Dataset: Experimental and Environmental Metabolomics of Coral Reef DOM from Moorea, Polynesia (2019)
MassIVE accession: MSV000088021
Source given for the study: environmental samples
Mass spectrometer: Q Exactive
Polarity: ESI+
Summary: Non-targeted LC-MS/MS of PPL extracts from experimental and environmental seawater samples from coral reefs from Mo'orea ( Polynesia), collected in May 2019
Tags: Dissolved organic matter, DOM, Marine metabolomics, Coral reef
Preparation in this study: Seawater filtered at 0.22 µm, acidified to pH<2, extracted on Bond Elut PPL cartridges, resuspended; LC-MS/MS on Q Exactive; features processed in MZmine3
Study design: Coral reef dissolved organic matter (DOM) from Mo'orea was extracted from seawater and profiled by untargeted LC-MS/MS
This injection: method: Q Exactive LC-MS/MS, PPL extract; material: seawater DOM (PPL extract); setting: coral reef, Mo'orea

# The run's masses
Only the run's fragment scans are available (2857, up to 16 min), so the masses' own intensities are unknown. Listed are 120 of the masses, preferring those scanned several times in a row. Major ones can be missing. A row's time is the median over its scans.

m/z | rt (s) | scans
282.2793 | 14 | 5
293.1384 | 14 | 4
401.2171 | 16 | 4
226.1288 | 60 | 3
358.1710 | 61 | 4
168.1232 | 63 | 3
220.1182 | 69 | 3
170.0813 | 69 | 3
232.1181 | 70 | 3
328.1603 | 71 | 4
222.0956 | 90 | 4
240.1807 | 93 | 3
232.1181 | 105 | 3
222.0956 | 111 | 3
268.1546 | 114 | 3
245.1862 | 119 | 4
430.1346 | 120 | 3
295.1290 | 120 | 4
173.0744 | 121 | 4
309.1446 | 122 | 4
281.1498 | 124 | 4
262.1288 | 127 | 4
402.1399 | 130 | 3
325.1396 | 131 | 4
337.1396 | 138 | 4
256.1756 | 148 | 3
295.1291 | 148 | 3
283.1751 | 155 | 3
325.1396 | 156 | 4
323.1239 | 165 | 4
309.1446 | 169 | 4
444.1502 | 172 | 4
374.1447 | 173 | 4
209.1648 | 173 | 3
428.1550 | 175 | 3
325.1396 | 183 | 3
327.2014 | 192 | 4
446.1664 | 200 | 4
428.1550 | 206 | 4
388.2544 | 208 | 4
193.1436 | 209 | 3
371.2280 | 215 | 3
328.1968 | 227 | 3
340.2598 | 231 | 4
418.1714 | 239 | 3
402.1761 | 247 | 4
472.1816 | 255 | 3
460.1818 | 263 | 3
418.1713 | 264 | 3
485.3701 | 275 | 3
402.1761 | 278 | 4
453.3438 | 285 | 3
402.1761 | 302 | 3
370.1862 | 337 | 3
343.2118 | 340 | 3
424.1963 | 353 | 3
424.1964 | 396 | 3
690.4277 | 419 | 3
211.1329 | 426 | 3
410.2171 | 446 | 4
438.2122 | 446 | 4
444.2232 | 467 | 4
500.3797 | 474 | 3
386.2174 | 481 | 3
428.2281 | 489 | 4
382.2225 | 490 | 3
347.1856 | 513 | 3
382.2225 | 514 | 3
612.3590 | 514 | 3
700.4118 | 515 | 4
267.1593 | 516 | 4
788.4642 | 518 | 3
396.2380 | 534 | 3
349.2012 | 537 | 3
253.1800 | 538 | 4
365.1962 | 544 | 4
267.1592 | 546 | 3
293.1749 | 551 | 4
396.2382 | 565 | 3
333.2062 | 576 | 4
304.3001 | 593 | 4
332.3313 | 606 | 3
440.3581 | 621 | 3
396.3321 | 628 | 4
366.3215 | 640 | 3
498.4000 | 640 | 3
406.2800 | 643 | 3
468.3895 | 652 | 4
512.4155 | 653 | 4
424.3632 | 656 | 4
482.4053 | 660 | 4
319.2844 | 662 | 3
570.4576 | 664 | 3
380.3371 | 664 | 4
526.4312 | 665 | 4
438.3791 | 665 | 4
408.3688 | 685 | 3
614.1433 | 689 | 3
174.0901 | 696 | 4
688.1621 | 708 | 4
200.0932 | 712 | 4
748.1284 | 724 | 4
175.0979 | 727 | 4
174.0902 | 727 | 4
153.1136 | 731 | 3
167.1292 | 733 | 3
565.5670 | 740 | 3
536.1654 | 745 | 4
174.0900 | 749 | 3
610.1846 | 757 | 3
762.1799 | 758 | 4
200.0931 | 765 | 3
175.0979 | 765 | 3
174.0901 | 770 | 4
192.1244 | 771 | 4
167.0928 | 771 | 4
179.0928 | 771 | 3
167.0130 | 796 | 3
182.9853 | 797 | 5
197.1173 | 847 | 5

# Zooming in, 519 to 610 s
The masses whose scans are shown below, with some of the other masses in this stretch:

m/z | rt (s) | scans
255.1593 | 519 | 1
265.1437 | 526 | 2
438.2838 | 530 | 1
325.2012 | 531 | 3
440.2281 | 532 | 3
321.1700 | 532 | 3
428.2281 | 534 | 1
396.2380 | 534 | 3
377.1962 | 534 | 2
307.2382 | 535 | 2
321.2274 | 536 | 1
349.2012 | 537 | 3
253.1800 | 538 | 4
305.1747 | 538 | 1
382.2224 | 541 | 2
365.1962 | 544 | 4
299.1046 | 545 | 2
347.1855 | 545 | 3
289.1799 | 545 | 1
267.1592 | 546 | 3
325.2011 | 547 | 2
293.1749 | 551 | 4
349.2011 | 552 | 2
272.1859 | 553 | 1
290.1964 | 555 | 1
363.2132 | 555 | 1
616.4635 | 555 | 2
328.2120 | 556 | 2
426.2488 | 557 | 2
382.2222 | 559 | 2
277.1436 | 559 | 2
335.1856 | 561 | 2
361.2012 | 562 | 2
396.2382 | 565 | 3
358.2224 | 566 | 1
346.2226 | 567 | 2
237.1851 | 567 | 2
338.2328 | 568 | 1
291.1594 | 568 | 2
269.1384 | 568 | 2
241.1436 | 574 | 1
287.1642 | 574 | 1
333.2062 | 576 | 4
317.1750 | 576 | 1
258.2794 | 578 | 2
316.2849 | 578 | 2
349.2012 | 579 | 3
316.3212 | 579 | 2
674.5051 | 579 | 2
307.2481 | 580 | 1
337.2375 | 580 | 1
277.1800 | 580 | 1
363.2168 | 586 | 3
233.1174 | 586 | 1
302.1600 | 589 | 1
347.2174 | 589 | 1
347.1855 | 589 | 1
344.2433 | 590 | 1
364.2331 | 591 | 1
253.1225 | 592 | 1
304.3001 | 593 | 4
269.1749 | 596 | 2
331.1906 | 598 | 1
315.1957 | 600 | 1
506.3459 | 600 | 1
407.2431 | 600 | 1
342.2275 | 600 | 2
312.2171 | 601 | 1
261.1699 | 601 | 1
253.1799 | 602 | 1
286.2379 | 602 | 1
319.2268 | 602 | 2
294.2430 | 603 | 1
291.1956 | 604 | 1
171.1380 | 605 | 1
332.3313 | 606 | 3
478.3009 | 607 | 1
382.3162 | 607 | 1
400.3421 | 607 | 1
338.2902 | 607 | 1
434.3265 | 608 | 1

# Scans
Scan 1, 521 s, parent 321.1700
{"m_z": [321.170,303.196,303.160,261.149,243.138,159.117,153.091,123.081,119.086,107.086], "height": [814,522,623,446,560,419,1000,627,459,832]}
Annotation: The ion is best explained as C18H25O5+.
Assigned peaks:
107.086 = C8H11+
119.086 = C9H11+
123.081 = C8H11O+
153.091 = C9H13O2+
159.117 = C12H15+
243.138 = C16H19O2+
261.149 = C16H21O3+
303.160 = C18H23O4+
321.170 = precursor

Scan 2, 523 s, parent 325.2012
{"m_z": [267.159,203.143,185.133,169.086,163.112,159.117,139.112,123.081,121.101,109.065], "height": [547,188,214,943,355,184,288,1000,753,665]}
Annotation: The ion is C18H29O5+.
Assigned peaks:
109.065 = C7H9O+
121.101 = C9H13+
123.081 = C8H11O+
139.112 = C9H15O+
159.117 = C12H15+
163.112 = C11H15O+
169.086 = C9H13O3+
203.143 = C14H19O+
267.159 = C15H23O4+

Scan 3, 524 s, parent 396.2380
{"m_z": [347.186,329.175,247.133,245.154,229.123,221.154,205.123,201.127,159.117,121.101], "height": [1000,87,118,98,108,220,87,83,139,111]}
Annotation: Likely formula C21H30O6 ([M+NH4]+, ion C21H34NO6+).
Assigned peaks:
121.101 = C9H13+
159.117 = C12H15+
201.127 = C14H17O+
205.123 = C13H17O2+
221.154 = C14H21O2+
245.154 = C16H21O2+
247.133 = C15H19O3+
329.175 = C20H25O4+
347.186 = C20H27O5+

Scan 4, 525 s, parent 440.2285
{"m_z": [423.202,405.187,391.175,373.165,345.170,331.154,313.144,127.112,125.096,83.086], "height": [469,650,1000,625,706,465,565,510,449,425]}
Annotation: Likely formula C22H30O8 ([M+NH4]+, ion C22H34NO8+).
Assigned peaks:
83.086 = C6H11+
125.096 = C8H13O+
127.112 = C8H15O+
313.144 = C19H21O4+
331.154 = C19H23O5+
345.170 = C20H25O5+
373.165 = C21H25O6+
391.175 = C21H27O7+
423.202 = C22H31O8+

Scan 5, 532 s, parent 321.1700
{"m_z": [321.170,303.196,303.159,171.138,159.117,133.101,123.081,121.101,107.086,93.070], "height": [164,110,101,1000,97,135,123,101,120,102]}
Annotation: Likely formula C18H24O5 ([M+H]+, ion C18H25O5+). A better scan would help confirm this.
Assigned peaks:
93.070 = C7H9+
107.086 = C8H11+
121.101 = C9H13+
123.081 = C8H11O+
133.101 = C10H13+
159.117 = C12H15+
171.138 = C10H19O2+
303.159 = C18H23O4+
321.170 = precursor

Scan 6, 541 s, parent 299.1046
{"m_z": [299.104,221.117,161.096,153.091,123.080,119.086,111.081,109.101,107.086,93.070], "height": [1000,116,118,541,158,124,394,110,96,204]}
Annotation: By mass alone: 123.080 C8H11O+, 119.086 C9H11+, 111.081 C7H11O+, 109.101 C8H13+, 107.086 C8H11+, 93.070 C7H9+. Candidate ion formulas, none certain: C14H20O5P+, score 0.47; C15H20ClO4+, score 0.10. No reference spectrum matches.

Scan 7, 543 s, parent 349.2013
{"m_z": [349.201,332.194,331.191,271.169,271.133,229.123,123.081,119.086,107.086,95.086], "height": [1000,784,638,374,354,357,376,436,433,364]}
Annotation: Likely formula C20H28O5 ([M+H]+, ion C20H29O5+).
Assigned peaks:
95.086 = C7H11+
107.086 = C8H11+
119.086 = C9H11+
123.081 = C8H11O+
229.123 = C15H17O2+
271.133 = C17H19O3+
271.169 = C18H23O2+
331.191 = C20H27O4+
349.201 = precursor

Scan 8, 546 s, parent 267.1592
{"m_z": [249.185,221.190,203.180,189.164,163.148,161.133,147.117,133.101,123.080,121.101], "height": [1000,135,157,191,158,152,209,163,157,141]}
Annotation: The ion is C15H23O4+.
Assigned peaks:
121.101 = C9H13+
123.080 = C8H11O+
133.101 = C10H13+
147.117 = C11H15+
161.133 = C12H17+
163.148 = C12H19+
189.164 = C14H21+

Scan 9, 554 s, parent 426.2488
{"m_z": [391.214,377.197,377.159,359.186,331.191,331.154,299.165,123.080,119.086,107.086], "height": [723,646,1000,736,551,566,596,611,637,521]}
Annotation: Likely formula C22H32O7 ([M+NH4]+, ion C22H36NO7+).
Assigned peaks:
107.086 = C8H11+
119.086 = C9H11+
123.080 = C8H11O+
299.165 = C19H23O3+
331.154 = C19H23O5+
331.191 = C20H27O4+
359.186 = C21H27O5+
377.197 = C21H29O6+

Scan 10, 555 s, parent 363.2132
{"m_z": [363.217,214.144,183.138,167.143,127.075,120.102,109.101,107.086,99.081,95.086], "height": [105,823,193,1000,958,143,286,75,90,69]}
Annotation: Tentative composition C19H32NaO5+. This ion alone may not settle the call.
Assigned peaks:
95.086 = C7H11+
99.081 = C6H11O+
107.086 = C8H11+
109.101 = C8H13+
127.075 = C7H11O2+
167.143 = C11H19O+
183.138 = C11H19O2+
363.217 = precursor

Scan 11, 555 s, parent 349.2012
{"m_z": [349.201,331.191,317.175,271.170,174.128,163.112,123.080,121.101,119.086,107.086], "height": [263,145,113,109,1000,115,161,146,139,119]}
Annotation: Likely formula C20H28O5 ([M+H]+, ion C20H29O5+).
Assigned peaks:
107.086 = C8H11+
119.086 = C9H11+
121.101 = C9H13+
123.080 = C8H11O+
163.112 = C11H15O+
271.170 = C18H23O2+
317.175 = C19H25O4+
331.191 = C20H27O4+
349.201 = precursor

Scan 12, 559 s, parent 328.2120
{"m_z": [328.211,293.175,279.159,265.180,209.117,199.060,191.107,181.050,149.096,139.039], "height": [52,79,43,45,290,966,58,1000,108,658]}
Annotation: Likely formula C17H26O5 ([M+NH4]+, ion C17H30NO5+).
Assigned peaks:
139.039 = C7H7O3+
149.096 = C10H13O+
199.060 = C9H11O5+
209.117 = C12H17O3+
265.180 = C16H25O3+
279.159 = C16H23O4+
293.175 = C17H25O4+
328.211 = precursor

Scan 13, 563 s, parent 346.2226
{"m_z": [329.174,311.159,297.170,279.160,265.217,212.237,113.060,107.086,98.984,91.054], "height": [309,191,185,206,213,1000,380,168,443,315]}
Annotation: Tentative composition C17H32NO6+.
Assigned peaks:
91.054 = C7H7+
107.086 = C8H11+
113.060 = C6H9O2+
212.237 = C14H30N+
279.160 = C16H23O4+
297.170 = C16H25O5+

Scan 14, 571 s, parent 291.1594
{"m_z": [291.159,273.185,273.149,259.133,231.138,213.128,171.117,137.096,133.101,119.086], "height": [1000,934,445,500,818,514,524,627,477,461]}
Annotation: The ion is C17H23O4+.
Assigned peaks:
119.086 = C9H11+
133.101 = C10H13+
137.096 = C9H13O+
171.117 = C13H15+
213.128 = C15H17O+
231.138 = C15H19O2+
259.133 = C16H19O3+
273.149 = C17H21O3+
291.159 = precursor

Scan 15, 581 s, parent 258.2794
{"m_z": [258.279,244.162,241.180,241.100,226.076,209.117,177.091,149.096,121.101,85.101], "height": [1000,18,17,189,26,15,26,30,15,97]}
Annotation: Tentative composition C16H36NO+. A better scan would help confirm this.

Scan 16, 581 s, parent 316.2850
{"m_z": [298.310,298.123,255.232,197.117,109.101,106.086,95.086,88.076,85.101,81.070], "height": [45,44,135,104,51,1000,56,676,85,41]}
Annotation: Tentatively N,N-bis(2-hydroxyethyl)tetradecanamide, CCCCCCCCCCCCCC(=O)N(CCO)CCO or a related isomer (C18H37NO3, [M+H]+).
Assigned peaks:
81.070 = C6H9+
85.101 = C6H13+
88.076 = C4H10NO+
95.086 = C7H11+
106.086 = C4H12NO2+
109.101 = C8H13+
255.232 = C16H31O2+
Ranked candidates for C18H37NO3 [M+H]+:
N,N-bis(2-hydroxyethyl)tetradecanamide, CCCCCCCCCCCCCC(=O)N(CCO)CCO: 37%
not listed: 63%

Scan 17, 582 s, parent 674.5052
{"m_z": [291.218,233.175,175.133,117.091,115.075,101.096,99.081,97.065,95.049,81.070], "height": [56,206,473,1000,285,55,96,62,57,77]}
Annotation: Tentatively PPG (11), CC(O)COC(C)COC(C)COC(C)COC(C)COC(C)COC(C)COC(C)COC(C)COC(C)COC(C)CO (C33H68O12, [M+NH4]+).
Assigned peaks:
81.070 = C6H9+
95.049 = C6H7O+
97.065 = C6H9O+
99.081 = C6H11O+
101.096 = C6H13O+
115.075 = C6H11O2+
117.091 = C6H13O2+
175.133 = C9H19O3+
233.175 = C12H25O4+
291.218 = C15H31O5+
Ranked candidates for C33H68O12 [M+NH4]+:
PPG (11), CC(O)COC(C)COC(C)COC(C)COC(C)COC(C)COC(C)COC(C)COC(C)COC(C)COC(C)CO: 68%
not listed: 32%

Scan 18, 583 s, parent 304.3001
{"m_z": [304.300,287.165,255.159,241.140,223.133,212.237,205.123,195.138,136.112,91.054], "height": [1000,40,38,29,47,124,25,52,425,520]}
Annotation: Likely formula C21H38N ([M]+, ion C21H38N+).
Assigned peaks:
91.054 = C7H7+
136.112 = C9H14N+
212.237 = C14H30N+
304.300 = precursor

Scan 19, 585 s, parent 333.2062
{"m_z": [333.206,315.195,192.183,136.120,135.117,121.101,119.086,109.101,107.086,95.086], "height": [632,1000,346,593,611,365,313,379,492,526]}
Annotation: Likely formula C20H28O4 ([M+H]+, ion C20H29O4+).
Assigned peaks:
95.086 = C7H11+
107.086 = C8H11+
109.101 = C8H13+
119.086 = C9H11+
121.101 = C9H13+
135.117 = C10H15+
315.195 = C20H27O3+
333.206 = precursor

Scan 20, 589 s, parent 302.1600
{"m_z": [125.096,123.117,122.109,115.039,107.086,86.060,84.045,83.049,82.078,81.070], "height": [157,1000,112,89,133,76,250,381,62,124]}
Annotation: Tentative composition C14H24NO6+.
Assigned peaks:
81.070 = C6H9+
83.049 = C5H7O+
84.045 = C4H6NO+
86.060 = C4H8NO+
107.086 = C8H11+
115.039 = C5H7O3+
123.117 = C9H15+
125.096 = C8H13O+

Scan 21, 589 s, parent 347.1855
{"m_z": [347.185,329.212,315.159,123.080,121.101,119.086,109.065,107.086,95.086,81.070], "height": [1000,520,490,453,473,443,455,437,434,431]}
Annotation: The ion is C20H27O5+.
Assigned peaks:
81.070 = C6H9+
95.086 = C7H11+
107.086 = C8H11+
109.065 = C7H9O+
119.086 = C9H11+
121.101 = C9H13+
123.080 = C8H11O+
315.159 = C19H23O4+
347.185 = precursor

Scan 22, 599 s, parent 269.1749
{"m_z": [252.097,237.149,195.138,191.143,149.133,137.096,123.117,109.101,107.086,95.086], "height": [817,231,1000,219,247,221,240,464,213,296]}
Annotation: Likely formula C15H24O4 ([M+H]+, ion C15H25O4+).
Assigned peaks:
95.086 = C7H11+
107.086 = C8H11+
109.101 = C8H13+
123.117 = C9H15+
137.096 = C9H13O+
149.133 = C11H17+
191.143 = C13H19O+
195.138 = C12H19O2+
237.149 = C14H21O3+

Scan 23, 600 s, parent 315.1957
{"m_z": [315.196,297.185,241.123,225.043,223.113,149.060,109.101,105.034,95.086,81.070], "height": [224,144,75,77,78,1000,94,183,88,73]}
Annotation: The ion is C20H27O3+.
Assigned peaks:
81.070 = C6H9+
95.086 = C7H11+
105.034 = C7H5O+
109.101 = C8H13+
149.060 = C9H9O2+
241.123 = C16H17O2+
297.185 = C20H25O2+
315.196 = precursor

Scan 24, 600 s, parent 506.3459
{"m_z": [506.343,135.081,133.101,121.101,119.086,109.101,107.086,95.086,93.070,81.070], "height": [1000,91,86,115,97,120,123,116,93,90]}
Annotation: Likely formula C27H49NO6 ([M+Na]+, ion C27H49NNaO6+). This ion alone may not settle the call.
Assigned peaks:
81.070 = C6H9+
93.070 = C7H9+
95.086 = C7H11+
107.086 = C8H11+
109.101 = C8H13+
119.086 = C9H11+
121.101 = C9H13+
133.101 = C10H13+
135.081 = C9H11O+
506.343 = precursor

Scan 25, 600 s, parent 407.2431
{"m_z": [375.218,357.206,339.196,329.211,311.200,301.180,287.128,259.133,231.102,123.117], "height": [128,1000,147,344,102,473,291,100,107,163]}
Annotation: Likely formula C23H34O6 ([M+H]+, ion C23H35O6+).
Assigned peaks:
123.117 = C9H15+
231.102 = C14H15O3+
259.133 = C16H19O3+
301.180 = C19H25O3+
311.200 = C21H27O2+
329.211 = C21H29O3+
339.196 = C22H27O3+
357.206 = C22H29O4+
375.218 = C22H31O5+

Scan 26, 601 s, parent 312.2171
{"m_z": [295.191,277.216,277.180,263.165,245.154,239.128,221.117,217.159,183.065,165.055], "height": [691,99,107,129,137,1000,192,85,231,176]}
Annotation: Likely formula C17H26O4 ([M+NH4]+, ion C17H30NO4+).
Assigned peaks:
165.055 = C9H9O3+
183.065 = C9H11O4+
217.159 = C15H21O+
239.128 = C13H19O4+
245.154 = C16H21O2+
263.165 = C16H23O3+
277.180 = C17H25O3+
295.191 = C17H27O4+

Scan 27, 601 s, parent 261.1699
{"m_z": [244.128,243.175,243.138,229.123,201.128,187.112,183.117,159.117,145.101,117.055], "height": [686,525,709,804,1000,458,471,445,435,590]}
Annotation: Likely formula C13H24O5 ([M+H]+, ion C13H25O5+).

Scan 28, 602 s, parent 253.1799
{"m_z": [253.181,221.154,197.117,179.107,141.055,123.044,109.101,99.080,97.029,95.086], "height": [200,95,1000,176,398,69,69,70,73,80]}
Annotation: Likely formula C15H24O3 ([M+H]+, ion C15H25O3+).
Assigned peaks:
95.086 = C7H11+
97.029 = C5H5O2+
99.080 = C6H11O+
109.101 = C8H13+
123.044 = C7H7O2+
141.055 = C7H9O3+
179.107 = C11H15O2+
197.117 = C11H17O3+
221.154 = C14H21O2+
253.181 = precursor

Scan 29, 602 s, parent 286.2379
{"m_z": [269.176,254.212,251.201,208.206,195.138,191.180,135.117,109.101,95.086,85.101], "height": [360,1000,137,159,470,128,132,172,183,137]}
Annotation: Likely formula C16H31NO3 ([M+H]+, ion C16H32NO3+).
Assigned peaks:
85.101 = C6H13+
95.086 = C7H11+
109.101 = C8H13+
135.117 = C10H15+
191.180 = C14H23+
208.206 = C14H26N+
251.201 = C16H27O2+
254.212 = C15H28NO2+

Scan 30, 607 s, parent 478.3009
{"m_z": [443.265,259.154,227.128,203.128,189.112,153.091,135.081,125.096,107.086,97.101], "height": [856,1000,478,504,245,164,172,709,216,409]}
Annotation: Tentative composition C23H44NO9+.
Assigned peaks:
97.101 = C7H13+
107.086 = C8H11+
125.096 = C8H13O+
135.081 = C9H11O+
153.091 = C9H13O2+
189.112 = C9H17O4+
203.128 = C10H19O4+
227.128 = C12H19O4+
259.154 = C13H23O5+
443.265 = C23H39O8+

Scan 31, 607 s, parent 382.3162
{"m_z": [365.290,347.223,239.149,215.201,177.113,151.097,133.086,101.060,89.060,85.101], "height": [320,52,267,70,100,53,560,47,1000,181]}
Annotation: Likely formula C19H40O6 ([M+NH4]+, ion C19H44NO6+).
Assigned peaks:
85.101 = C6H13+
89.060 = C4H9O2+
101.060 = C5H9O2+
133.086 = C6H13O3+
151.097 = C6H15O4+
177.113 = C8H17O4+
239.149 = C10H23O6+
365.290 = C19H41O6+

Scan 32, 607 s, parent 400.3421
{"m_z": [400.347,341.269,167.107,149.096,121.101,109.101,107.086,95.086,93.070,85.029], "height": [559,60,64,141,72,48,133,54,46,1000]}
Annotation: acylcarnitine; CAR 16:0; C23H45NO4; [M+H]+. Branching and the place of the chain on the backbone are not determined.
Assigned peaks:
85.029 = C4H5O2+
93.070 = C7H9+
95.086 = C7H11+
107.086 = C8H11+
109.101 = C8H13+
121.101 = C9H13+
149.096 = C10H13O+
167.107 = C10H15O2+
341.269 = C20H37O4+
400.347 = precursor

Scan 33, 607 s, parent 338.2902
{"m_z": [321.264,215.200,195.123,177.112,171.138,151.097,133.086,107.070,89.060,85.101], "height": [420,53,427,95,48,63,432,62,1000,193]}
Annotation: Likely formula C17H36O5 ([M+NH4]+, ion C17H40NO5+). Class: Organooxygen compounds.
Assigned peaks:
85.101 = C6H13+
107.070 = C4H11O3+
151.097 = C6H15O4+
171.138 = C10H19O2+
195.123 = C8H19O5+
321.264 = C17H37O5+
Ranked candidates for C17H36O5 [M+NH4]+:
2-[2-[2-(2-nonoxyethoxy)ethoxy]ethoxy]ethanol, CCCCCCCCCOCCOCCOCCOCCO: 34%
2-[2-[2-[2-(7-methyloctoxy)ethoxy]ethoxy]ethoxy]ethanol, CC(C)CCCCCCOCCOCCOCCOCCO: 6%
not listed: 60%

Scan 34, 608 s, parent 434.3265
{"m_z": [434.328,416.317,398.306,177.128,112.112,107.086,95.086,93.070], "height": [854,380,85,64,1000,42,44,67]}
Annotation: The ion is C26H44NO4+.
Assigned peaks:
93.070 = C7H9+
95.086 = C7H11+
107.086 = C8H11+
112.112 = C7H14N+
177.128 = C12H17O+
398.306 = C26H40NO2+
416.317 = C26H42NO3+
434.328 = precursor

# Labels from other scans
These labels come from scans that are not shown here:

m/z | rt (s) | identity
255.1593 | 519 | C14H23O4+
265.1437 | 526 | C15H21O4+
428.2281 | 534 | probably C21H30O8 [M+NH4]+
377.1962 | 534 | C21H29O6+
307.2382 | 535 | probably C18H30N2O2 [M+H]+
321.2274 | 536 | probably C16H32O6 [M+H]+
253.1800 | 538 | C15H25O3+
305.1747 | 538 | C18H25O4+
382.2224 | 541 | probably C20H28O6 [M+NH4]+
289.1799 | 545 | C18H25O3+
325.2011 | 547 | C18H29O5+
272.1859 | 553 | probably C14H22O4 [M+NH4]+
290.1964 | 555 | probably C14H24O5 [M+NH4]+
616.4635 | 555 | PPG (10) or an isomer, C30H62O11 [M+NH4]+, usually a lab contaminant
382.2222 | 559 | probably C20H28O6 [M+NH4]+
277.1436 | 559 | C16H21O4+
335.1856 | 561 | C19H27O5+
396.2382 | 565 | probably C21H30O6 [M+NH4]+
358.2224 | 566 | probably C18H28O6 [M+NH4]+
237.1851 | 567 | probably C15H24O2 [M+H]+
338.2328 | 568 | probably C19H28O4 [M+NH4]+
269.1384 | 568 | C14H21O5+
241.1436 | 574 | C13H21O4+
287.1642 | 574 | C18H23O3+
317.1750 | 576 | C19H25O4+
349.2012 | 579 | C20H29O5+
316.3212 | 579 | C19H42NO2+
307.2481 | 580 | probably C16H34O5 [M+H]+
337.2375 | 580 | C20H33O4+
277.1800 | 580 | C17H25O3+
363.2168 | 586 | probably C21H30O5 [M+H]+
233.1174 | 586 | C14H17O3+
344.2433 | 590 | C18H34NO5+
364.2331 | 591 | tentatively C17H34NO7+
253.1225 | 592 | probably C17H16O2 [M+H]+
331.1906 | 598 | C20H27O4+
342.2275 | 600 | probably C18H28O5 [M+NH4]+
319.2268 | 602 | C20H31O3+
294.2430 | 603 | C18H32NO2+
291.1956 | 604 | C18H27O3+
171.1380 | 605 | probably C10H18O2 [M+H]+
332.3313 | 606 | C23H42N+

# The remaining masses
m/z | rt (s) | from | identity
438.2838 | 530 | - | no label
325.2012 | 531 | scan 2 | C18H29O5+
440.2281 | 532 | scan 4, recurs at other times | probably C22H30O8 [M+NH4]+ (perhaps background, or a peak's tail)
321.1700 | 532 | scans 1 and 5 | probably C18H24O5 [M+H]+
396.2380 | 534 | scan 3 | probably C21H30O6 [M+NH4]+
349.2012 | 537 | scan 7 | probably C20H28O5 [M+H]+
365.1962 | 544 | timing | probably [M+H]+ of the molecule that gives 382.2224 (C20H28O6)
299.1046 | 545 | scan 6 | no label
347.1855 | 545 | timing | probably [M+H-H2O]+ of the molecule that gives 382.2224 (C20H28O6)
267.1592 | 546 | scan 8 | C15H23O4+
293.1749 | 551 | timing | probably [M+H-H2O]+ of the molecule that gives 328.2120 (C17H26O5)
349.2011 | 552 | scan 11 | probably C20H28O5 [M+H]+
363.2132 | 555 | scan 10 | tentatively C19H32NaO5+
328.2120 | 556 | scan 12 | probably C17H26O5 [M+NH4]+
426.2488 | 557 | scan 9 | probably C22H32O7 [M+NH4]+
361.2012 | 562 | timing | probably [M+H-H2O]+ of the molecule that gives 396.2382 (C21H30O6)
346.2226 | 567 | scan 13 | tentatively C17H32NO6+
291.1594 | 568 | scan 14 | C17H23O4+
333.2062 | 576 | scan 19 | probably C20H28O4 [M+H]+
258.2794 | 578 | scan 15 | tentatively C16H36NO+
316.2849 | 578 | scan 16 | tentatively N,N-bis(2-hydroxyethyl)tetradecanamide or an isomer, C18H37NO3 [M+H]+, usually a lab contaminant
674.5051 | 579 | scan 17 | tentatively PPG (11), C33H68O12 [M+NH4]+, usually a lab contaminant
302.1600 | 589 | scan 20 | tentatively C14H24NO6+
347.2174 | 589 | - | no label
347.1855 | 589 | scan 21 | C20H27O5+
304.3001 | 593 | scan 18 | probably C21H38N [M]+
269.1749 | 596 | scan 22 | probably C15H24O4 [M+H]+
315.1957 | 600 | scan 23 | C20H27O3+
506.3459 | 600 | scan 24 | probably C27H49NO6 [M+Na]+
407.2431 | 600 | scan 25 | probably C23H34O6 [M+H]+
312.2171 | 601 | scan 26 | probably C17H26O4 [M+NH4]+
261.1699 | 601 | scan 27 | probably C13H24O5 [M+H]+
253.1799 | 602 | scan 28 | probably C15H24O3 [M+H]+
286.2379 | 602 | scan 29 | probably C16H31NO3 [M+H]+
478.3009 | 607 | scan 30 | tentatively C23H44NO9+
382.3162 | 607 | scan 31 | probably C19H40O6 [M+NH4]+
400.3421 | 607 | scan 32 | CAR 16:0, C23H45NO4 [M+H]+
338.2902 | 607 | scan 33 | probably C17H36O5 [M+NH4]+
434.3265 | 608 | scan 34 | C26H44NO4+

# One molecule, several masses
- At 541 s, 3 masses probably come from one molecule, C20H28O6: 382.2224 [M+NH4]+, 365.1962 [M+H]+ and 347.1855 [M+H-H2O]+.
- At 556 s, 2 masses probably come from one molecule, C17H26O5: 328.2120 [M+NH4]+ and 293.1749 [M+H-H2O]+.
- At 565 s, 2 masses probably come from one molecule, C21H30O6: 396.2382 [M+NH4]+ and 361.2012 [M+H-H2O]+.